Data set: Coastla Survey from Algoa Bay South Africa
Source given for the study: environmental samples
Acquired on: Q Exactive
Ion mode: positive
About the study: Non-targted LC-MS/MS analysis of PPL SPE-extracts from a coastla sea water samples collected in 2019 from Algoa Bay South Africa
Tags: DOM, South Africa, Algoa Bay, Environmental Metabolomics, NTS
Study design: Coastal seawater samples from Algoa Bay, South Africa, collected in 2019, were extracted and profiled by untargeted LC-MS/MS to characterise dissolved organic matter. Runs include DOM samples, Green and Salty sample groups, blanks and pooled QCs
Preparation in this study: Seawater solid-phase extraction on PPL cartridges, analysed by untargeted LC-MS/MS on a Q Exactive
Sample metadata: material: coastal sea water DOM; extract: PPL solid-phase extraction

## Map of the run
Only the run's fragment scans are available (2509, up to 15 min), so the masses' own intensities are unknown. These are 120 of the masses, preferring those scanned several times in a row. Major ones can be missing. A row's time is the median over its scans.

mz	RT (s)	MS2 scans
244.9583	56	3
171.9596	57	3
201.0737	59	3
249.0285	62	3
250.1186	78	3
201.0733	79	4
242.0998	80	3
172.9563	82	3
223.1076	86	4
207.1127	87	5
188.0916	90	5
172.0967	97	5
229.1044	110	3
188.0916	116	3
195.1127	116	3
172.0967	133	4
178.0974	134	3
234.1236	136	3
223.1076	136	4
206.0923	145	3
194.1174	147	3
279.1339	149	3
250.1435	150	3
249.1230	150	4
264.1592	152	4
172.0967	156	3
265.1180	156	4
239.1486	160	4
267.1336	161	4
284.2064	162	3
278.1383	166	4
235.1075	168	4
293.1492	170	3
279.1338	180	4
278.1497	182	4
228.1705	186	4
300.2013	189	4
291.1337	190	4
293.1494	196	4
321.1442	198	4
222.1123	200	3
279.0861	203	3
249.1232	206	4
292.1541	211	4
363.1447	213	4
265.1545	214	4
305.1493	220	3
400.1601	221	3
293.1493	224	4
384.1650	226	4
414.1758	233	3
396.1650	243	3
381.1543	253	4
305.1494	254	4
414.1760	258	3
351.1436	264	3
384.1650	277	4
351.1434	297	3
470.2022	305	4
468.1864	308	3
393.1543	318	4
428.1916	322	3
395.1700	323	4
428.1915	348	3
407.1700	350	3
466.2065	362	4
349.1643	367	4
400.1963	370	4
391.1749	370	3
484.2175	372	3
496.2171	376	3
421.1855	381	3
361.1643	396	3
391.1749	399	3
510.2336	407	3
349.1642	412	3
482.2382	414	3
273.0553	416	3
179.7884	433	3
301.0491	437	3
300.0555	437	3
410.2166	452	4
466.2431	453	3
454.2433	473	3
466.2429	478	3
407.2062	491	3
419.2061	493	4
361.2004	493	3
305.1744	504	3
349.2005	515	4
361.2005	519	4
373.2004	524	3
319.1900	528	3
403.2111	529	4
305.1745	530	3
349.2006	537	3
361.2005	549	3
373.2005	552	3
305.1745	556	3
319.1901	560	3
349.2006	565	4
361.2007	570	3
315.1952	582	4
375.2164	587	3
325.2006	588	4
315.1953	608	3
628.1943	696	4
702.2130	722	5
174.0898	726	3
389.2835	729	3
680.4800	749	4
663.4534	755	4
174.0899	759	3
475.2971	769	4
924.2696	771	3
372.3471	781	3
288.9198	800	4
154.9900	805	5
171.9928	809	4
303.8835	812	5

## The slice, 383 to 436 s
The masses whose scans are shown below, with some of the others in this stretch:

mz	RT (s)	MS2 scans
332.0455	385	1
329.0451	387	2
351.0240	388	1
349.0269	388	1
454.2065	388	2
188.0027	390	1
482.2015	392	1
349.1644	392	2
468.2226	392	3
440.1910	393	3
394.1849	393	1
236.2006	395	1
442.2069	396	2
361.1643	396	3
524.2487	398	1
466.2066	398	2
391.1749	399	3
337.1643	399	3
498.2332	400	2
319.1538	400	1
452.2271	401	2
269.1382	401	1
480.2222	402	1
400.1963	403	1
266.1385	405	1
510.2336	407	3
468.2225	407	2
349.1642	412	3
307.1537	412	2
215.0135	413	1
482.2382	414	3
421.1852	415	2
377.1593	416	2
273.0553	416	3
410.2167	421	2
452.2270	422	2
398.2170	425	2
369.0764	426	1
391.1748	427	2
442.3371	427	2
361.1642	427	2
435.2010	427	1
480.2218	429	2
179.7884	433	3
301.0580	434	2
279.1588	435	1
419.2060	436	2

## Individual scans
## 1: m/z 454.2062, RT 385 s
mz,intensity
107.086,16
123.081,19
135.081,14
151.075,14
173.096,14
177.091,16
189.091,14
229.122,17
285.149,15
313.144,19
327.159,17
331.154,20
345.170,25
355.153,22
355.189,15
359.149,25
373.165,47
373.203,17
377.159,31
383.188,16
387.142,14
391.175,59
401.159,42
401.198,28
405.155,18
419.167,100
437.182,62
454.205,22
Ion C22H32NO9+, likely [M+NH4]+ of C22H28O9; structure open.
Annotated peaks: 107.086 C8H11+; 151.075 C9H11O2+; 177.091 C11H13O2+; 189.091 C12H13O2+; 229.122 C15H17O2+; 285.149 C18H21O3+; 313.144 C19H21O4+; 327.159 C20H23O4+; 331.154 C19H23O5+; 345.170 C20H25O5+; 359.149 C20H23O6+; 373.165 C21H25O6+; 377.159 C20H25O7+ (loss of C2H7NO2); 391.175 C21H27O7+ (loss of CH5NO2); 405.155 C21H25O8+; 454.205 C22H32NO9+ precursor

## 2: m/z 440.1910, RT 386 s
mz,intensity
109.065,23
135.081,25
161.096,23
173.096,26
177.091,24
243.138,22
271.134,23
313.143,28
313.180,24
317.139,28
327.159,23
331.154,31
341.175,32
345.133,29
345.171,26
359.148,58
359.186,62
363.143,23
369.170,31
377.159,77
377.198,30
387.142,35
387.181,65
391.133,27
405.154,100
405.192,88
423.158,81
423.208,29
Ion C21H30NO9+, likely [M+NH4]+ of C21H26O9; structure open.
Annotated peaks: 109.065 C7H9O+; 177.091 C11H13O2+; 243.138 C16H19O2+; 271.134 C17H19O3+; 313.143 C19H21O4+; 313.180 C20H25O3+; 317.139 C18H21O5+; 327.159 C20H23O4+; 331.154 C19H23O5+; 345.133 C19H21O6+; 345.171 C20H25O5+ (loss of CH5NO4); 363.143 C19H23O7+ (loss of C2H7NO2); 377.159 C20H25O7+ (loss of CH5NO2); 405.154 C21H25O8+ (loss of H2O + NH3)

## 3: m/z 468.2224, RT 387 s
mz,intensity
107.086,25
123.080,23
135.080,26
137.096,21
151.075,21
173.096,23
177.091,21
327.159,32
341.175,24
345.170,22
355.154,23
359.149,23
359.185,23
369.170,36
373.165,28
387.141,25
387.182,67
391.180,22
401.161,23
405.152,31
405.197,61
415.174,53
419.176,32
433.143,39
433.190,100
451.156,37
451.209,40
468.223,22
Ion C23H34NO9+, likely [M+NH4]+ of C23H30O9; structure open.
Annotated peaks: 107.086 C8H11+; 137.096 C9H13O+; 151.075 C9H11O2+; 177.091 C11H13O2+; 327.159 C20H23O4+; 341.175 C21H25O4+; 345.170 C20H25O5+; 355.154 C21H23O5+; 359.149 C20H23O6+; 359.185 C21H27O5+; 369.170 C22H25O5+; 373.165 C21H25O6+; 401.161 C22H25O7+; 415.174 C23H27O7+ (loss of 2 H2O + NH3); 468.223 C23H34NO9+ precursor

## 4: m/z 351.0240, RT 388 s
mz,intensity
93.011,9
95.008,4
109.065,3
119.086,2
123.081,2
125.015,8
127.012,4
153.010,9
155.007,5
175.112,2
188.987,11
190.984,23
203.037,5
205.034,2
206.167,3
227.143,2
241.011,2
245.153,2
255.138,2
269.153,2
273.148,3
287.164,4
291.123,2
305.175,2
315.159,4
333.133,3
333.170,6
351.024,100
Best ion formula, uncertain: C14H16Cl3N2O2+. What was isolated is the M+2 isotope of that ion.

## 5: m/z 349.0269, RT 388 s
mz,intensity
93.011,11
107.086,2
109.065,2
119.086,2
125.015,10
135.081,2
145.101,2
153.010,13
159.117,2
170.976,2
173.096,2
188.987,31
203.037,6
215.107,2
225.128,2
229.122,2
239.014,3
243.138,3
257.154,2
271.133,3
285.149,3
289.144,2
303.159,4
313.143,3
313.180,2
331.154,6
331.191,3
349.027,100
Ion C14H16Cl3N2O2+, likely [M+H]+ of C14H15Cl3N2O2; structure open.
Annotated peaks: 93.011 C3H6ClO+; 107.086 C8H11+; 109.065 C7H9O+; 119.086 C9H11+; 125.015 C7H6Cl+; 153.010 C8H6ClO+; 170.976 C8H5Cl2+; 188.987 C8H7Cl2O+; 203.037 C11H8ClN2+; 239.014 C11H9Cl2N2+; 349.027 C14H16Cl3N2O2+ precursor

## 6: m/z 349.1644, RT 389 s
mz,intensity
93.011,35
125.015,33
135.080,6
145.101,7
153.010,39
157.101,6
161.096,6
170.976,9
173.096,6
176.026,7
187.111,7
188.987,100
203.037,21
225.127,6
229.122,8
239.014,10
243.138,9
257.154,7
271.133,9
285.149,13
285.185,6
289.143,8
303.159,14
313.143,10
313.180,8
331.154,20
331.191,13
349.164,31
Ion formula C19H25O6+; adduct and structure open. This scan alone may not settle the call.

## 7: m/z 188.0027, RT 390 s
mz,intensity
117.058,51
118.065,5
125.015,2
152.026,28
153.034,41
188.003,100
Ion formula C8H8Cl2N+; adduct and structure open. May be an in-source fragment.
Annotated peaks: 118.065 C8H8N+ (loss of Cl2); 125.015 C7H6Cl+ (loss of CH2ClN); 152.026 C8H7ClN+ (loss of HCl); 153.034 C8H8ClN+•; 188.003 C8H8Cl2N+ precursor

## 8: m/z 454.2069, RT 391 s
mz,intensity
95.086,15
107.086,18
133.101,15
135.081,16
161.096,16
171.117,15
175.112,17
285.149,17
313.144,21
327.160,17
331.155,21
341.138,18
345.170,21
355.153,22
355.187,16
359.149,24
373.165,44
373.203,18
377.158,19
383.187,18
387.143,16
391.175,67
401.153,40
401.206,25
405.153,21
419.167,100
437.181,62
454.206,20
Ion formula C22H32NO9+; adduct and structure open.
Annotated peaks: 95.086 C7H11+; 107.086 C8H11+; 171.117 C13H15+; 175.112 C12H15O+; 285.149 C18H21O3+; 313.144 C19H21O4+; 327.160 C20H23O4+; 331.155 C19H23O5+; 341.138 C20H21O5+; 345.170 C20H25O5+; 359.149 C20H23O6+; 373.165 C21H25O6+; 391.175 C21H27O7+ (loss of CH5NO2); 401.206 C19H31NO8+•; 437.181 C22H29O9+ (loss of NH3); 454.206 C22H32NO9+ precursor

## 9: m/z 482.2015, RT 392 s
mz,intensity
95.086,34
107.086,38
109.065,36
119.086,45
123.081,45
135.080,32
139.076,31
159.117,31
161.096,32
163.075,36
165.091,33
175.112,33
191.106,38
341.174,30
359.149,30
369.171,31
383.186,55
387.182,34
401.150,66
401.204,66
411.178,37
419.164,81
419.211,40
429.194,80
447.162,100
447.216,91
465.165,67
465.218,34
Best ion formula, uncertain: C23H32NO10+.

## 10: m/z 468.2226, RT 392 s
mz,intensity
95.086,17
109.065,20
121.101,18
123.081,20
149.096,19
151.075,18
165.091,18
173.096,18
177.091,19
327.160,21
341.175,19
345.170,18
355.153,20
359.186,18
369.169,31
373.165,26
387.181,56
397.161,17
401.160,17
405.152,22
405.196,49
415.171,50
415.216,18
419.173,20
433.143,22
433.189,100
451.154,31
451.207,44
Ion C23H34NO9+, likely [M+NH4]+ of C23H30O9; structure open.
Annotated peaks: 95.086 C7H11+; 109.065 C7H9O+; 151.075 C9H11O2+; 165.091 C10H13O2+; 177.091 C11H13O2+; 327.160 C20H23O4+; 341.175 C21H25O4+; 345.170 C20H25O5+; 355.153 C21H23O5+; 359.186 C21H27O5+; 369.169 C22H25O5+; 373.165 C21H25O6+; 387.181 C22H27O6+; 401.160 C22H25O7+

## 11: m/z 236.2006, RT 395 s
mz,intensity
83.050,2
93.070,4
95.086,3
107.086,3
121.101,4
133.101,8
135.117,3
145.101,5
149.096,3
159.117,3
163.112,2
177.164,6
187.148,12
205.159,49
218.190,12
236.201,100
Ion formula C15H26NO+; adduct and structure open.
Annotated peaks: 83.050 C5H7O+; 93.070 C7H9+; 95.086 C7H11+; 107.086 C8H11+; 135.117 C10H15+; 163.112 C11H15O+ (loss of C4H11N); 177.164 C13H21+ (loss of C2H5NO); 187.148 C14H19+; 205.159 C14H21O+ (loss of CH5N); 218.190 C15H24N+ (loss of H2O); 236.201 C15H26NO+ precursor

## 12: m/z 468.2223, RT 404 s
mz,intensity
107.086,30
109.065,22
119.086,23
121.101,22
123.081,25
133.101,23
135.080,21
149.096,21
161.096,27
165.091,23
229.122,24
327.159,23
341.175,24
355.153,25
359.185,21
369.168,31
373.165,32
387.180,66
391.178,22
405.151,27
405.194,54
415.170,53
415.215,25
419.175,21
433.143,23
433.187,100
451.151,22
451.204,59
Ion C23H34NO9+, likely [M+NH4]+ of C23H30O9; structure open.
Annotated peaks: 107.086 C8H11+; 109.065 C7H9O+; 119.086 C9H11+; 165.091 C10H13O2+; 229.122 C15H17O2+; 327.159 C20H23O4+; 341.175 C21H25O4+; 355.153 C21H23O5+; 359.185 C21H27O5+; 373.165 C21H25O6+; 387.180 C22H27O6+; 433.187 C23H29O8+ (loss of H2O + NH3)

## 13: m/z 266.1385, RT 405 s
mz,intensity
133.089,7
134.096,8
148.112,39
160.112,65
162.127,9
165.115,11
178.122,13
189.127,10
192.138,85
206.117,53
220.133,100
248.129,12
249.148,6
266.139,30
Level 2: C14H19NO4 | [M+H]+ | COCC(=O)N(c1c(C)cccc1C)C(C)C(=O)O.
Annotated peaks: 134.096 C9H12N+; 148.112 C10H14N+; 160.112 C11H14N+; 162.127 C11H16N+; 165.115 C10H15NO+•; 178.122 C11H16NO+ (loss of C3H4O3); 192.138 C12H18NO+ (loss of C2H2O3); 206.117 C12H16NO2+ (loss of C2H4O2); 220.133 C13H18NO2+ (loss of CH2O2); 248.129 C14H18NO3+ (loss of H2O); 266.139 C14H20NO4+ precursor

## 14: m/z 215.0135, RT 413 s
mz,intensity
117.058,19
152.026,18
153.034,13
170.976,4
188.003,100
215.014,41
Ion C9H9Cl2N2+, likely [M+H]+ of C9H8Cl2N2; structure open. Likely class: Benzene and substituted derivatives.
Annotated peaks: 117.058 C8H7N+•; 152.026 C8H7ClN+ (loss of CH2ClN); 153.034 C8H8ClN+•; 170.976 C8H5Cl2+ (loss of CH4N2); 188.003 C8H8Cl2N+ (loss of HCN); 215.014 C9H9Cl2N2+ precursor

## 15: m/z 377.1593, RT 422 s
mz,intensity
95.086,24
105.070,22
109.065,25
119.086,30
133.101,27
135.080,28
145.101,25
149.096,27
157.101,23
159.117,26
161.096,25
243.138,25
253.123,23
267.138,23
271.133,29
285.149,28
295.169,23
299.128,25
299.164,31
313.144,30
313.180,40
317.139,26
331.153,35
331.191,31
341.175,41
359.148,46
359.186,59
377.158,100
Ion C20H25O7+, likely [M+H]+ of C20H24O7; structure open.
Annotated peaks: 95.086 C7H11+; 105.070 C8H9+; 109.065 C7H9O+; 119.086 C9H11+; 243.138 C16H19O2+; 253.123 C17H17O2+; 267.138 C18H19O2+; 271.133 C17H19O3+; 285.149 C18H21O3+ (loss of C2H4O4); 299.128 C18H19O4+ (loss of C2H6O3); 299.164 C19H23O3+ (loss of CH2O4); 313.144 C19H21O4+ (loss of CH2O2 + H2O); 317.139 C18H21O5+ (loss of C2H4O2); 331.153 C19H23O5+ (loss of CH2O2); 377.158 C20H25O7+ precursor

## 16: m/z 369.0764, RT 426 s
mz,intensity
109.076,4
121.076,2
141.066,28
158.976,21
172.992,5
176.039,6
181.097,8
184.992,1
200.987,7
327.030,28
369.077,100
Ion C17H19Cl2N2O3+, likely [M+H]+ of C17H18Cl2N2O3; structure open.
Annotated peaks: 109.076 C6H9N2+; 121.076 C7H9N2+; 141.066 C6H9N2O2+; 158.976 C7H5Cl2+; 172.992 C8H7Cl2+; 176.039 C11H9Cl+•; 181.097 C9H13N2O2+; 184.992 C9H7Cl2+; 200.987 C9H7Cl2O+; 327.030 C14H13Cl2N2O3+ (loss of C3H6); 369.077 C17H19Cl2N2O3+ precursor

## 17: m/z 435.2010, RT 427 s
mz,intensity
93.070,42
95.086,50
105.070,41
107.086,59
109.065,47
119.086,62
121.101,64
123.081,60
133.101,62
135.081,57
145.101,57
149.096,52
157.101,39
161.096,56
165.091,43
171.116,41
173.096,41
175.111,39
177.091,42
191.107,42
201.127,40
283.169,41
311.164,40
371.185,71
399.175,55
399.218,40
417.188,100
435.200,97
Best ion formula, uncertain: C23H31O8+.
Annotated peaks: 93.070 C7H9+; 95.086 C7H11+; 105.070 C8H9+; 107.086 C8H11+; 109.065 C7H9O+; 119.086 C9H11+; 165.091 C10H13O2+; 171.116 C13H15+; 175.111 C12H15O+; 177.091 C11H13O2+; 191.107 C12H15O2+; 201.127 C14H17O+; 283.169 C19H23O2+; 311.164 C20H23O3+; 371.185 C22H27O5+ (loss of CH2O2 + H2O); 435.200 C23H31O8+ precursor

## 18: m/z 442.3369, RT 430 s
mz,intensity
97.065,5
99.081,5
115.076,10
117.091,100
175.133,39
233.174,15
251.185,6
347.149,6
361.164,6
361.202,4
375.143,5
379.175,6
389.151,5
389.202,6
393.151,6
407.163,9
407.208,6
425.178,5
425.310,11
[M+NH4]+ of C21H44O8, probably PPG (7), CC(O)COC(C)COC(C)COC(C)COC(C)COC(C)COC(C)CO. Likely class: Organooxygen compounds.
Chance of each structure for C21H44O8 [M+NH4]+: PPG (7), CC(O)COC(C)COC(C)COC(C)COC(C)COC(C)COC(C)CO (72%); CC(O)COCC(C)OCC(C)OCC(C)OCC(C)OCC(C)OCC(C)O (4%); something else (24%)
Annotated peaks: 97.065 C6H9O+; 99.081 C6H11O+; 115.076 C6H11O2+; 117.091 C6H13O2+; 175.133 C9H19O3+; 233.174 C12H25O4+; 251.185 C12H27O5+; 425.310 C21H45O8+ (loss of NH3)

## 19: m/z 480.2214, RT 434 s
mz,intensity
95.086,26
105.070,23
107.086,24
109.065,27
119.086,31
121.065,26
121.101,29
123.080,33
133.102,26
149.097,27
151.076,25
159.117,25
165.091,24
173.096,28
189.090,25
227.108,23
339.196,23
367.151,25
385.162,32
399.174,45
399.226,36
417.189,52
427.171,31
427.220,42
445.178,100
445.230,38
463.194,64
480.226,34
Best ion formula, uncertain: C24H34NO9+.
Annotated peaks: 95.086 C7H11+; 105.070 C8H9+; 107.086 C8H11+; 109.065 C7H9O+; 119.086 C9H11+; 121.065 C8H9O+; 151.076 C9H11O2+; 165.091 C10H13O2+; 227.108 C15H15O2+; 339.196 C22H27O3+; 427.220 C21H33NO8+•; 480.226 C24H34NO9+ precursor

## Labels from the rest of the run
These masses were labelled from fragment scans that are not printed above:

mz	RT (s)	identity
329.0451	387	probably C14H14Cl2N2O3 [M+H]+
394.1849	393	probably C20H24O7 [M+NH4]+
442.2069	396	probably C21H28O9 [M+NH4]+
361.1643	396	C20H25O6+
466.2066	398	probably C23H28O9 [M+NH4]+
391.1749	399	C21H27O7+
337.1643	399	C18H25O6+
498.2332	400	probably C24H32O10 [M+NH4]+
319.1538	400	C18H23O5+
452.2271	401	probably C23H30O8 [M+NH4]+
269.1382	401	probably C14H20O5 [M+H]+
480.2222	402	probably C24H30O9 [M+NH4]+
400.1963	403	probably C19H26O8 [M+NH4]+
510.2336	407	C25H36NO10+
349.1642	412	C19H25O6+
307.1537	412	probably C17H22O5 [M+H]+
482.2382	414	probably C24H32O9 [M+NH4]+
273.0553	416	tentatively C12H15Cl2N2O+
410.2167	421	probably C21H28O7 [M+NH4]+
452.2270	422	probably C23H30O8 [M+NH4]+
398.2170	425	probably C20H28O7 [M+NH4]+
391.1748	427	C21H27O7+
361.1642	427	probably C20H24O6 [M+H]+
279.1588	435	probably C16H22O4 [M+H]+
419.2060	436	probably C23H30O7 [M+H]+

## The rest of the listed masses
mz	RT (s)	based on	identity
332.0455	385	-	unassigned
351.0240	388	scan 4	perhaps an isotope peak of C14H16Cl3N2O2+
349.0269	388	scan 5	probably C14H15Cl3N2O2 [M+H]+
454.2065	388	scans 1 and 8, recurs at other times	probably C22H28O9 [M+NH4]+ (perhaps background, or a peak's tail)
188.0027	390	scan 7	C8H8Cl2N+
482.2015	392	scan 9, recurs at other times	tentatively C23H32NO10+ (perhaps background, or a peak's tail)
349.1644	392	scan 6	probably C19H25O6+
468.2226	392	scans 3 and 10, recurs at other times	probably C23H30O9 [M+NH4]+ (perhaps background, or a peak's tail)
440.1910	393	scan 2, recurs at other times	probably C21H26O9 [M+NH4]+ (perhaps background, or a peak's tail)
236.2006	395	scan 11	C15H26NO+
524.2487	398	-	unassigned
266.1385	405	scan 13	putatively COCC(=O)N(c1c(C)cccc1C)C(C)C(=O)O, C14H19NO4 [M+H]+
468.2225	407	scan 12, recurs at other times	probably C23H30O9 [M+NH4]+ (perhaps background, or a peak's tail)
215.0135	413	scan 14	probably C9H8Cl2N2 [M+H]+
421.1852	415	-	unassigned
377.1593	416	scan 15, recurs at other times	probably C20H24O7 [M+H]+ (perhaps background, or a peak's tail)
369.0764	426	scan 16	probably C17H18Cl2N2O3 [M+H]+
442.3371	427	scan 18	likely PPG (7), C21H44O8 [M+NH4]+, usually a lab contaminant
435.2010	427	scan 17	tentatively C23H31O8+
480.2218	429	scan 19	tentatively C24H34NO9+
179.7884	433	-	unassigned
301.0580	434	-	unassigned